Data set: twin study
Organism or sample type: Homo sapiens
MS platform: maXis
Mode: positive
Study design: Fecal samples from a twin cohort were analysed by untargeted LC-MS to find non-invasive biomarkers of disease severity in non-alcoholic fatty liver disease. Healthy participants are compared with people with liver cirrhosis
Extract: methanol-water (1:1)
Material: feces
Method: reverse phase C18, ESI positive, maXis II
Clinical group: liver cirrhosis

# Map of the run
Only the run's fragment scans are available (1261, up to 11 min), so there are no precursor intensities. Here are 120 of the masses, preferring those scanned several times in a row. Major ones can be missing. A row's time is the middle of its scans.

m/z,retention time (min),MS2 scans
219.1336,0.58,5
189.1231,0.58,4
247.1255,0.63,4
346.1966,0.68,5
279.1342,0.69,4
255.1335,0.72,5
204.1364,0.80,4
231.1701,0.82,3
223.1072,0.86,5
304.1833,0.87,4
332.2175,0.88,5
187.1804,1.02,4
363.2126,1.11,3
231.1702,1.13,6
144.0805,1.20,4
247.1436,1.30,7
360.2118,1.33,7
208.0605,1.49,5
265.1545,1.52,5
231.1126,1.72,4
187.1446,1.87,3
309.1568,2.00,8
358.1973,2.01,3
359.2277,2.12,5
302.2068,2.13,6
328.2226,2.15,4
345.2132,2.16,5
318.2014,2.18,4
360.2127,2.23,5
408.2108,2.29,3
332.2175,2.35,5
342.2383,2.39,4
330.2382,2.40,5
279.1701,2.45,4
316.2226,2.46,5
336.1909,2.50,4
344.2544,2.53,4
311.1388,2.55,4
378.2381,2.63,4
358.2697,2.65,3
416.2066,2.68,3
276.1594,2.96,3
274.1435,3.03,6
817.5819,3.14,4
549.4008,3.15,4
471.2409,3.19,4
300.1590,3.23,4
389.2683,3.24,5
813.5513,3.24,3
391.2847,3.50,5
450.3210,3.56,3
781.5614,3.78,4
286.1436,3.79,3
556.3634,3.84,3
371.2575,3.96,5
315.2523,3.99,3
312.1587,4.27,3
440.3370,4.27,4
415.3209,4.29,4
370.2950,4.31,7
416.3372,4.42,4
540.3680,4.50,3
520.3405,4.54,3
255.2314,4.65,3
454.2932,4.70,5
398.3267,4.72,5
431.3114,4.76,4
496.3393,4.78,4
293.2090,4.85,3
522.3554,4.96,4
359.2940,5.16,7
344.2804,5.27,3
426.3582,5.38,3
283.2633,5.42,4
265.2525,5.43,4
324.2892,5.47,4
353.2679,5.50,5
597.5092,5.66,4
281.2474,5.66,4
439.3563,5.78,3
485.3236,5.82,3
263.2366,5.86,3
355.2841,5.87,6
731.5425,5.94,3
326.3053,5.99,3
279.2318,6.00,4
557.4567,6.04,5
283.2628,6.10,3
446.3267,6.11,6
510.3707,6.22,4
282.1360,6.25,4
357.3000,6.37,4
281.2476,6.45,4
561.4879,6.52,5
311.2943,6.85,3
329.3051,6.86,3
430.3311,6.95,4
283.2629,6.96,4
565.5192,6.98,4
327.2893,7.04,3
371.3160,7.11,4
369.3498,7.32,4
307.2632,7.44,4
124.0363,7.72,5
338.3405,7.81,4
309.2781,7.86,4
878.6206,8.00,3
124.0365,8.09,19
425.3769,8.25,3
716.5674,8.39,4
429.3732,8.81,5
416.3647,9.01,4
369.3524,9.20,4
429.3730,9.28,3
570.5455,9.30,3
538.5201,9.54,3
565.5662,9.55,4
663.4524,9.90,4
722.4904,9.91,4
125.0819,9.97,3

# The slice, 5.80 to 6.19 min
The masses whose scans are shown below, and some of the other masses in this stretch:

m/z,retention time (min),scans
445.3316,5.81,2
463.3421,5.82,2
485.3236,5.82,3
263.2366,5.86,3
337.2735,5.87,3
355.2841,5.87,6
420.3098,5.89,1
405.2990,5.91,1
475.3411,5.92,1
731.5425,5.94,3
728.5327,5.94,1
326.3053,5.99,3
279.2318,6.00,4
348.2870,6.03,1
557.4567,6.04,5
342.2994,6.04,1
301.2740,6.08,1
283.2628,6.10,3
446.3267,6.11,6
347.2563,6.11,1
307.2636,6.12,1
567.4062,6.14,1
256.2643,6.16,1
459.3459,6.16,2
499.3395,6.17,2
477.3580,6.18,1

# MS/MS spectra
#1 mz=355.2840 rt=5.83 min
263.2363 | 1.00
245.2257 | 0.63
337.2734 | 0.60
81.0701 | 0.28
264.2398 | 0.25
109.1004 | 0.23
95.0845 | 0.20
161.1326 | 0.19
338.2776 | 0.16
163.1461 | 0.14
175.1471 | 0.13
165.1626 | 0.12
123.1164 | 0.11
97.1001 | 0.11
[M+H]+ of MG 18:2, C21H38O4; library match, given at the level the spectrum supports. Compound class: monoacylglycerol.
Peaks: m/z 81.0701 C6H9+ | m/z 95.0845 C7H11+ | m/z 97.1001 C7H13+ | m/z 109.1004 C8H13+ | m/z 123.1164 C9H15+ | m/z 161.1326 C12H17+ | m/z 165.1626 C12H21+ | m/z 175.1471 C13H19+ | m/z 245.2257 C18H29+ | m/z 263.2363 C18H31O+ | m/z 337.2734 C21H37O3+

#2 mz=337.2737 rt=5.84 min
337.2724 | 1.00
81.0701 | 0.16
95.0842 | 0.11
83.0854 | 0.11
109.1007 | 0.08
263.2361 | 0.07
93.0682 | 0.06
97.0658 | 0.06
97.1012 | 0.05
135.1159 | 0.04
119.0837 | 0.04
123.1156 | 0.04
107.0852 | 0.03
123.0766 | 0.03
Comes out with scan 1, and the two masses fit one molecule, C21H38O4, as [M+H]+ there and [M+H-H2O]+ here. That would make the ion C21H37O3+.
Peaks: m/z 81.0701 C6H9+ | m/z 83.0854 C6H11+ | m/z 97.1012 C7H13+ | m/z 107.0852 C8H11+ | m/z 109.1007 C8H13+ | m/z 123.1156 C9H15+ | m/z 135.1159 C10H15+ | m/z 263.2361 C18H31O+ | m/z 337.2724 C21H37O3+ (precursor)

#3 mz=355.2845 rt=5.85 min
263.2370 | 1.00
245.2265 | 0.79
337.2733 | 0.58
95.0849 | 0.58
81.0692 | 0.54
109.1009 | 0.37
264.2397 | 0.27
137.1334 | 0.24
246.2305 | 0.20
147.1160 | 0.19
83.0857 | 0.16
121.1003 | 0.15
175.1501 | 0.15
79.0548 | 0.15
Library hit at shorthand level: MG 18:2 | C21H38O4 | [M+H]+. Class: monoacylglycerol.
Peaks: m/z 79.0548 C6H7+ | m/z 81.0692 C6H9+ | m/z 83.0857 C6H11+ | m/z 95.0849 C7H11+ | m/z 109.1009 C8H13+ | m/z 121.1003 C9H13+ | m/z 147.1160 C11H15+ | m/z 245.2265 C18H29+ | m/z 263.2370 C18H31O+ | m/z 337.2733 C21H37O3+

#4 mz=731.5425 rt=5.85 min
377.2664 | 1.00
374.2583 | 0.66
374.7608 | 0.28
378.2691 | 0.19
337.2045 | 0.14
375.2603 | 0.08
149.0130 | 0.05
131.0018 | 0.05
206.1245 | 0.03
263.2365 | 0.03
Appears at about the same time as scan 1, and together they fit one molecule, C21H38O4, as [M+H]+ there and [2M+Na]+ here. [2M+Na]+ of MG 18:2, C21H38O4. This ion alone may not settle the call. (p = 0.90)

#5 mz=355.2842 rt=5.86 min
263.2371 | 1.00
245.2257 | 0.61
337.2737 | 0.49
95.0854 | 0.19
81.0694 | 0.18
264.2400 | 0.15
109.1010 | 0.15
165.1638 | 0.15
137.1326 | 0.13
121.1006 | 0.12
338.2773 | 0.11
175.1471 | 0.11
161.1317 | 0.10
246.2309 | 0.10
C21H38O4, seen as [M+H]+: MG 18:2. (monoacylglycerol).
Peaks: m/z 81.0694 C6H9+ | m/z 95.0854 C7H11+ | m/z 109.1010 C8H13+ | m/z 121.1006 C9H13+ | m/z 137.1326 C10H17+ | m/z 161.1317 C12H17+ | m/z 165.1638 C12H21+ | m/z 175.1471 C13H19+ | m/z 245.2257 C18H29+ | m/z 263.2371 C18H31O+ | m/z 337.2737 C21H37O3+

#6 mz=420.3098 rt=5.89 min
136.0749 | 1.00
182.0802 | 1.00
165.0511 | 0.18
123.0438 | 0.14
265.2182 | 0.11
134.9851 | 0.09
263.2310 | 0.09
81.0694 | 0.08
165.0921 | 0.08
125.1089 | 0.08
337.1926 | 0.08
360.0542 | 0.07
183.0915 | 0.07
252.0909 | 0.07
[M+H]+ of C25H41NO4; a weak lead is Tyr-C16:0, CCCCCCCCCCCCCCCC(=O)NC(Cc1ccc(O)cc1)C(=O)O or something close to it. (p = 0.69). Likely class: Carboxylic acids and derivatives. A better scan would help confirm this.
Peaks: m/z 81.0694 C6H9+ | m/z 123.0438 C7H7O2+ | m/z 136.0749 C8H10NO+ | m/z 182.0802 C9H12NO3+
Possible structures for C25H41NO4 [M+H]+ (probability): Tyr-C16:0, CCCCCCCCCCCCCCCC(=O)NC(Cc1ccc(O)cc1)C(=O)O, p=12% | ethyl 3-(4-hydroxyphenyl)-2-(tetradecanoylamino)propanoate, CCCCCCCCCCCCCC(=O)NC(Cc1ccc(O)cc1)C(=O)OCC, p=4% | none of these, p=84%

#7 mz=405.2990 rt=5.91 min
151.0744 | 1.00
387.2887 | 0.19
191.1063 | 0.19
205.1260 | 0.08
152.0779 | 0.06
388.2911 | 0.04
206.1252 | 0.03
Ion formula C25H41O4+; adduct and structure open. A better scan would help confirm this. (p = 0.95).
Peaks: m/z 151.0744 C9H11O2+ | m/z 191.1063 C12H15O2+ | m/z 387.2887 C25H39O3+
Possible structures for C25H40O4 [M+H]+ (probability): 11'-Carboxy-gamma-chromanol, Cc1c(O)cc2c(c1C)OC(C)(CCCC(C)CCCC(C)CCC(=O)O)CC2, p=13% | methyl 2,4-dimethoxy-6-pentadec-8-enylbenzoate, CCCCCCC=CCCCCCCCc1cc(OC)cc(OC)c1C(=O)OC, p=5% | none of these, p=82%

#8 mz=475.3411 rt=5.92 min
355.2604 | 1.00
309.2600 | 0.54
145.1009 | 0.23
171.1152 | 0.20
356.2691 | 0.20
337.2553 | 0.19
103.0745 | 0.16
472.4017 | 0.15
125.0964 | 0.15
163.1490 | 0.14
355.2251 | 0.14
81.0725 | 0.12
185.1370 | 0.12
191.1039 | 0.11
Best ion formula, uncertain: C29H47O5+.

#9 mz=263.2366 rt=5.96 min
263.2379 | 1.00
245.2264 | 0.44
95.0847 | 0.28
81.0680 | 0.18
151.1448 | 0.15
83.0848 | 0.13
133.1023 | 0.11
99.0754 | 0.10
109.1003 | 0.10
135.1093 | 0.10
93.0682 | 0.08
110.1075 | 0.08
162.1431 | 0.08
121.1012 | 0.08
Ion formula C18H31O+; adduct and structure open. A better scan would help confirm this.

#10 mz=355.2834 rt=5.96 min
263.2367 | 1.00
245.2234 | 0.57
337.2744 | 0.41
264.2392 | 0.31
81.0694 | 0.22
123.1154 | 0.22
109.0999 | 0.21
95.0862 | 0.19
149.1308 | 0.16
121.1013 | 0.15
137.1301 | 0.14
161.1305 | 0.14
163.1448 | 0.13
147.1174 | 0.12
Lipid MG 18:2 (C21H38O4, [M+H]+), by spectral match. The chain is known only by its carbons and double bonds. Belongs to monoacylglycerol.
Peaks: m/z 81.0694 C6H9+ | m/z 95.0862 C7H11+ | m/z 109.0999 C8H13+ | m/z 121.1013 C9H13+ | m/z 263.2367 C18H31O+ | m/z 337.2744 C21H37O3+

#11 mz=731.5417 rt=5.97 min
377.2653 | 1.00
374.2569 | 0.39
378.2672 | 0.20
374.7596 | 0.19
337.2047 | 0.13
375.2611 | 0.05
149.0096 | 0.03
Comes out with scan 1, and the two masses fit one molecule, C21H38O4, as [M+H]+ there and [2M+Na]+ here. Probably MG 18:2, C21H38O4, as [2M+Na]+. This ion alone may not settle the call. (p = 0.77).
Peaks: m/z 377.2653 C21H38NaO4+

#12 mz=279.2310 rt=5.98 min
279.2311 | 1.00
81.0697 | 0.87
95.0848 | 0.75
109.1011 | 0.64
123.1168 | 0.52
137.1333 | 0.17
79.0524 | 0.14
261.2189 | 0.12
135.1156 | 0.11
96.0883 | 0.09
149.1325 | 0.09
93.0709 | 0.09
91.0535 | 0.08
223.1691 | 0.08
Probably FA 18:3, C18H30O2, as [M+H]+. (p = 0.81).
Peaks: m/z 81.0697 C6H9+ | m/z 91.0535 C7H7+ | m/z 95.0848 C7H11+ | m/z 109.1011 C8H13+ | m/z 123.1168 C9H15+ | m/z 135.1156 C10H15+ | m/z 149.1325 C11H17+ | m/z 223.1691 C14H23O2+ | m/z 279.2311 C18H31O2+ (precursor)

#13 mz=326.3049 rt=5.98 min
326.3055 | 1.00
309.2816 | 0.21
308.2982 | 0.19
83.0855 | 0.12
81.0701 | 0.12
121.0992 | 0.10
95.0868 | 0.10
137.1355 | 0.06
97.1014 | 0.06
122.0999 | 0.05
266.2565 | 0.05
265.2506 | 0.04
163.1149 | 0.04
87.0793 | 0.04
Ion formula C20H40NO2+; adduct and structure open.

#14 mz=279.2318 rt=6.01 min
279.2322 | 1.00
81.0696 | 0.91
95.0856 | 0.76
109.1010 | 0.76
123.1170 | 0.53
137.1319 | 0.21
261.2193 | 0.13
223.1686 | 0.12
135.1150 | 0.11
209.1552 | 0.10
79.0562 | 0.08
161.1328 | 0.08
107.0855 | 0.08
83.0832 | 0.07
Ion formula C18H31O2+; adduct and structure open. (p = 1.00). Likely class: Fatty Acyls.
Peaks: m/z 81.0696 C6H9+ | m/z 95.0856 C7H11+ | m/z 107.0855 C8H11+ | m/z 109.1010 C8H13+ | m/z 123.1170 C9H15+ | m/z 137.1319 C10H17+ | m/z 161.1328 C12H17+ | m/z 223.1686 C14H23O2+ | m/z 261.2193 C18H29O+ | m/z 279.2322 C18H31O2+ (precursor)

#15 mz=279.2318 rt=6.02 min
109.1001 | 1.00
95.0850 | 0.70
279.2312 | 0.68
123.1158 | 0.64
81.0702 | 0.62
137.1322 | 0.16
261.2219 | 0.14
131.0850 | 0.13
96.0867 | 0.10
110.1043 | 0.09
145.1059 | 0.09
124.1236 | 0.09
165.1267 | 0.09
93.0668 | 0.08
Ion formula C18H31O2+; adduct and structure open. (p = 1.00). Likely class: Fatty Acyls.
Peaks: m/z 81.0702 C6H9+ | m/z 95.0850 C7H11+ | m/z 109.1001 C8H13+ | m/z 123.1158 C9H15+ | m/z 131.0850 C10H11+ | m/z 137.1322 C10H17+ | m/z 165.1267 C11H17O+ | m/z 261.2219 C18H29O+ | m/z 279.2312 C18H31O2+ (precursor)

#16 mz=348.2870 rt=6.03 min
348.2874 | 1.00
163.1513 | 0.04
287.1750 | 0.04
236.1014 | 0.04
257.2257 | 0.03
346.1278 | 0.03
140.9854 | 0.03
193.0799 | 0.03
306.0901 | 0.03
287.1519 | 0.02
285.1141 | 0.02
Best ion formula, uncertain: C22H38NO2+. A better scan would help confirm this.

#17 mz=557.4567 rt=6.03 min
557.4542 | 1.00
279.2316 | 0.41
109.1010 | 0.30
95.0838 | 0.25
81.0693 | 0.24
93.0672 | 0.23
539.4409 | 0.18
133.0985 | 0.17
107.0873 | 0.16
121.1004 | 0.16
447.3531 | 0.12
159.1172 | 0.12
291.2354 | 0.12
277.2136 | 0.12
Appears at about the same time as scan 12, and together they fit one molecule, C18H30O2, as [M+H]+ there and [2M+H]+ here. The ion is then C36H61O4+.

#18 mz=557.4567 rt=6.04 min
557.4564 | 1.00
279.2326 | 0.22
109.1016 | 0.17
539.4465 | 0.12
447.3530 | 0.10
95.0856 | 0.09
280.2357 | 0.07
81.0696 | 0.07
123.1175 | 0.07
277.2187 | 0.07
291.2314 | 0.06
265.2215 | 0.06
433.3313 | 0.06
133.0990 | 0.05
Comes out with scan 12, and the two masses fit one molecule, C18H30O2, as [M+H]+ there and [2M+H]+ here. That would make the ion C36H61O4+.
Peaks: m/z 81.0696 C6H9+ | m/z 95.0856 C7H11+ | m/z 109.1016 C8H13+ | m/z 279.2326 C18H31O2+ | m/z 291.2314 C19H31O2+ | m/z 433.3313 C27H45O4+ | m/z 539.4465 C36H59O3+ | m/z 557.4564 C36H61O4+ (precursor)

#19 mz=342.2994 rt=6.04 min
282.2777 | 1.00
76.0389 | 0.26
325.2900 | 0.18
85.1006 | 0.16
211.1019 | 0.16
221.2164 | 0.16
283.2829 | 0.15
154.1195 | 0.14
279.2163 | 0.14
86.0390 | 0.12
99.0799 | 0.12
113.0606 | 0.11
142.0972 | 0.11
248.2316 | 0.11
Ion formula C20H40NO3+; adduct and structure open.

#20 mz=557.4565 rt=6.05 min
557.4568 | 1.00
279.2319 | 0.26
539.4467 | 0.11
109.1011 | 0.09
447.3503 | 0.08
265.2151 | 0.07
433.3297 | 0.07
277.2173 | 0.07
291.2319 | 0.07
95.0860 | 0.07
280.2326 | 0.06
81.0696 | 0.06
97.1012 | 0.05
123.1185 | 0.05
Elutes with scan 12, and together they fit one molecule, C18H30O2, as [M+H]+ there and [2M+H]+ here. That would make the ion C36H61O4+.
Peaks: m/z 81.0696 C6H9+ | m/z 95.0860 C7H11+ | m/z 97.1012 C7H13+ | m/z 109.1011 C8H13+ | m/z 265.2151 C17H29O2+ | m/z 279.2319 C18H31O2+ | m/z 291.2319 C19H31O2+ | m/z 433.3297 C27H45O4+ | m/z 539.4467 C36H59O3+ | m/z 557.4568 C36H61O4+ (precursor)

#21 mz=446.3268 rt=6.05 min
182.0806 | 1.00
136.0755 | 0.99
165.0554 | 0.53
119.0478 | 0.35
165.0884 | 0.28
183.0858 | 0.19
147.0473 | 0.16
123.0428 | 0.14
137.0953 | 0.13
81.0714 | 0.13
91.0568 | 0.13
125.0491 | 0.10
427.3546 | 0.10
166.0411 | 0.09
Ion formula C27H44NO4+; adduct and structure open. (p = 0.97). Likely class: Carboxylic acids and derivatives. A better scan would help confirm this.
Peaks: m/z 119.0478 C8H7O+ | m/z 123.0428 C7H7O2+ | m/z 136.0755 C8H10NO+ | m/z 137.0953 C9H13O+ | m/z 182.0806 C9H12NO3+

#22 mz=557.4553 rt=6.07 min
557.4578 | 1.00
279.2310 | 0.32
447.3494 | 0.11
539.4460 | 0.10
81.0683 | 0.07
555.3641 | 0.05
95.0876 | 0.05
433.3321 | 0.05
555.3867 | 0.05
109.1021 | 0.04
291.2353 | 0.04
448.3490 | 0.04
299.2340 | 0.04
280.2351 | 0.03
Comes out with scan 12, and together they fit one molecule, C18H30O2, as [M+H]+ there and [2M+H]+ here. So this ion is probably C36H61O4+.

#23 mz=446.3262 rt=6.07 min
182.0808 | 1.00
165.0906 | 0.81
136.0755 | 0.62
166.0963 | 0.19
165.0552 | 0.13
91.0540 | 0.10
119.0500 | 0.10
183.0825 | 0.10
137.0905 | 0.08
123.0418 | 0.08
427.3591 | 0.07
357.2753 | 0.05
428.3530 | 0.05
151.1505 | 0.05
Best ion formula, uncertain: C27H44NO4+. A better scan would help confirm this. (p = 0.88).
Peaks: m/z 91.0540 C7H7+ | m/z 136.0755 C8H10NO+ | m/z 165.0906 C10H13O2+ | m/z 182.0808 C9H12NO3+

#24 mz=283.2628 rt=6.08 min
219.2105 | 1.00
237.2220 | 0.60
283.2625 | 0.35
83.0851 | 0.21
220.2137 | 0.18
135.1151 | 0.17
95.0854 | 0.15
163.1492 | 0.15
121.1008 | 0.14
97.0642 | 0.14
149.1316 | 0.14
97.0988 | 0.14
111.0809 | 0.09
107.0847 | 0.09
Likely formula C18H34O2 ([M+H]+, ion C18H35O2+). (p = 0.85). Likely class: Fatty Acyls.
Peaks: m/z 83.0851 C6H11+ | m/z 95.0854 C7H11+ | m/z 97.0642 C6H9O+ | m/z 107.0847 C8H11+ | m/z 111.0809 C7H11O+ | m/z 121.1008 C9H13+ | m/z 149.1316 C11H17+ | m/z 219.2105 C16H27+ | m/z 283.2625 C18H35O2+ (precursor)

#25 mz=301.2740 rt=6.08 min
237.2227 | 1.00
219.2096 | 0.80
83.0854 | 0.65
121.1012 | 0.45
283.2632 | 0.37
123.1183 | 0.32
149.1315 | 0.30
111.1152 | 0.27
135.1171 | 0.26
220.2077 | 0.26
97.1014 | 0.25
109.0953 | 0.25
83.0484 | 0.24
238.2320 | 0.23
Best ion formula, uncertain: C18H37O3+.

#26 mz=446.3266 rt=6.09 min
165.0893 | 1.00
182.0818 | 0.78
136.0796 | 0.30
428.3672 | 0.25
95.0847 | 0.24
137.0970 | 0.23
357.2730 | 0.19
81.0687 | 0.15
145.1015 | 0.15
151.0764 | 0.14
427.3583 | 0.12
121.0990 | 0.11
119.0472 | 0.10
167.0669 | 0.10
Ion formula C27H44NO4+; adduct and structure open. Much of the strong signal is not assigned to this ion.

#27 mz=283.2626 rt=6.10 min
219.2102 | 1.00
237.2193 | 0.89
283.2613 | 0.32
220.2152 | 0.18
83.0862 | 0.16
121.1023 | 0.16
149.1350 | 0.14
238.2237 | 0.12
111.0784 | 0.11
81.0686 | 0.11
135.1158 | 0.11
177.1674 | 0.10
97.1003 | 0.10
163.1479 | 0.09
A weak lead: FA 16:1 ethyl ester, C18H34O2, [M+H]+. A better scan would help confirm this. (p = 0.68).
Peaks: m/z 83.0862 C6H11+ | m/z 97.1003 C7H13+ | m/z 135.1158 C10H15+ | m/z 219.2102 C16H27+ | m/z 237.2193 C16H29O+ | m/z 283.2613 C18H35O2+ (precursor)

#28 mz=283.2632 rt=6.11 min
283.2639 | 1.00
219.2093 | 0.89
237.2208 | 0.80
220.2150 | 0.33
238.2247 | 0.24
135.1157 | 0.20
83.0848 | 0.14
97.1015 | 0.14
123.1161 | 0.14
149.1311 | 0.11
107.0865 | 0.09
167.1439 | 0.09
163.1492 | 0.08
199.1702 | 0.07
Likely formula C18H34O2 ([M+H]+, ion C18H35O2+). (p = 0.83). Likely class: Fatty Acyls.
Peaks: m/z 83.0848 C6H11+ | m/z 97.1015 C7H13+ | m/z 123.1161 C9H15+ | m/z 135.1157 C10H15+ | m/z 149.1311 C11H17+ | m/z 219.2093 C16H27+ | m/z 237.2208 C16H29O+ | m/z 283.2639 C18H35O2+ (precursor)

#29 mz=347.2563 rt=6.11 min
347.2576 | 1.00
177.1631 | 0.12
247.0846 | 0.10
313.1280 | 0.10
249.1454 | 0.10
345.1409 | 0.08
Best ion formula, uncertain: C22H35O3+. A better scan would help confirm this.

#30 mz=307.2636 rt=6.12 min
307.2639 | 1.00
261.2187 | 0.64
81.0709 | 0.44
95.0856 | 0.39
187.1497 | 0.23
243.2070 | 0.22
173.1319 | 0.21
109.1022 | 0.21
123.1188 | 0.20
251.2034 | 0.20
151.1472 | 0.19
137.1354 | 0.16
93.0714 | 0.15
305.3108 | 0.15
Ion formula C20H35O2+; adduct and structure open.

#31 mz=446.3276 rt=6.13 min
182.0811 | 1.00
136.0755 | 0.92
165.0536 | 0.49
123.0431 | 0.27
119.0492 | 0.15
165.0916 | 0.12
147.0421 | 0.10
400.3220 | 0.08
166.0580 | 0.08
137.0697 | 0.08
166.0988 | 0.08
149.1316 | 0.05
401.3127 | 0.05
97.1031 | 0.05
Ion formula C27H44NO4+; adduct and structure open. (p = 1.00). Likely class: Carboxylic acids and derivatives.
Peaks: m/z 119.0492 C8H7O+ | m/z 123.0431 C7H7O2+ | m/z 136.0755 C8H10NO+ | m/z 149.1316 C11H17+ | m/z 165.0536 C9H9O3+ | m/z 182.0811 C9H12NO3+ | m/z 400.3220 C26H42NO2+

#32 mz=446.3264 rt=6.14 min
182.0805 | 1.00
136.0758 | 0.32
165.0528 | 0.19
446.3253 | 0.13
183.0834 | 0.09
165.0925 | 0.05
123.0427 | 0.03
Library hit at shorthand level: FA 18:1 amide of tyrosine | C27H43NO4 | [M+H]+. Class: N-acyl amide.
Peaks: m/z 136.0758 C8H10NO+ | m/z 182.0805 C9H12NO3+ | m/z 446.3253 C27H44NO4+ (precursor)

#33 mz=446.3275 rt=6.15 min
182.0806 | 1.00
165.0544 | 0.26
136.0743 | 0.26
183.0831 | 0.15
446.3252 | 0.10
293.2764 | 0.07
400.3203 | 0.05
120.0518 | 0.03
Best ion formula, uncertain: C27H44NO4+. A better scan would help confirm this. (p = 0.88).
Peaks: m/z 136.0743 C8H10NO+ | m/z 165.0544 C9H9O3+ | m/z 182.0806 C9H12NO3+ | m/z 400.3203 C26H42NO2+ | m/z 446.3252 C27H44NO4+ (precursor)

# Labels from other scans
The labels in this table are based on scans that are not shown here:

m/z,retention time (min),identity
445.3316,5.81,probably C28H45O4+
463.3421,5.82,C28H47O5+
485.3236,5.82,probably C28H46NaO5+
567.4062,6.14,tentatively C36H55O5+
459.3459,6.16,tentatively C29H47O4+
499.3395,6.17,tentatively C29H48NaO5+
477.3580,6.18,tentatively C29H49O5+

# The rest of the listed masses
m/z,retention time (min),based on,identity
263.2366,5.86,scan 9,probably C18H31O+
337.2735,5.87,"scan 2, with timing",probably [M+H-H2O]+ of the molecule that gives 355.2841 (putatively MG 18:2)
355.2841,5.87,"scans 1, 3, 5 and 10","putatively MG 18:2, C21H38O4 [M+H]+"
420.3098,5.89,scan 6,"tentatively Tyr-C16:0 or an isomer, C25H41NO4 [M+H]+"
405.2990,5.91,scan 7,probably C25H41O4+
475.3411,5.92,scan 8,tentatively C29H47O5+
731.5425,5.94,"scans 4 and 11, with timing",probably [2M+Na]+ of the molecule that gives 355.2841 (putatively MG 18:2)
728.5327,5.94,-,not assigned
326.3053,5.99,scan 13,probably C20H40NO2+
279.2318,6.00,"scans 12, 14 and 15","likely FA 18:3, C18H30O2 [M+H]+"
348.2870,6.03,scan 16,tentatively C22H38NO2+
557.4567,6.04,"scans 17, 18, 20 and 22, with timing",probably [2M+H]+ of the molecule that gives 279.2318 (likely FA 18:3)
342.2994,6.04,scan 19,probably C20H40NO3+
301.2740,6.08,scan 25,tentatively C18H37O3+
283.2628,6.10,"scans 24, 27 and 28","tentatively FA 16:1 ethyl ester, C18H34O2 [M+H]+"
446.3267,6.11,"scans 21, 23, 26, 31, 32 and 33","putatively FA 18:1 amide of tyrosine, C27H43NO4 [M+H]+"
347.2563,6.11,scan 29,tentatively C22H35O3+
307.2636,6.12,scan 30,probably C20H35O2+
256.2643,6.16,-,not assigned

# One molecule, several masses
- At 5.87 min, 3 masses probably come from one molecule, putatively MG 18:2 (C21H38O4): 355.2841 [M+H]+, 337.2735 [M+H-H2O]+ and 731.5425 [2M+Na]+.
- At 6.00 min, 2 masses probably come from one molecule, likely FA 18:3 (C18H30O2): 279.2318 [M+H]+ and 557.4567 [2M+H]+.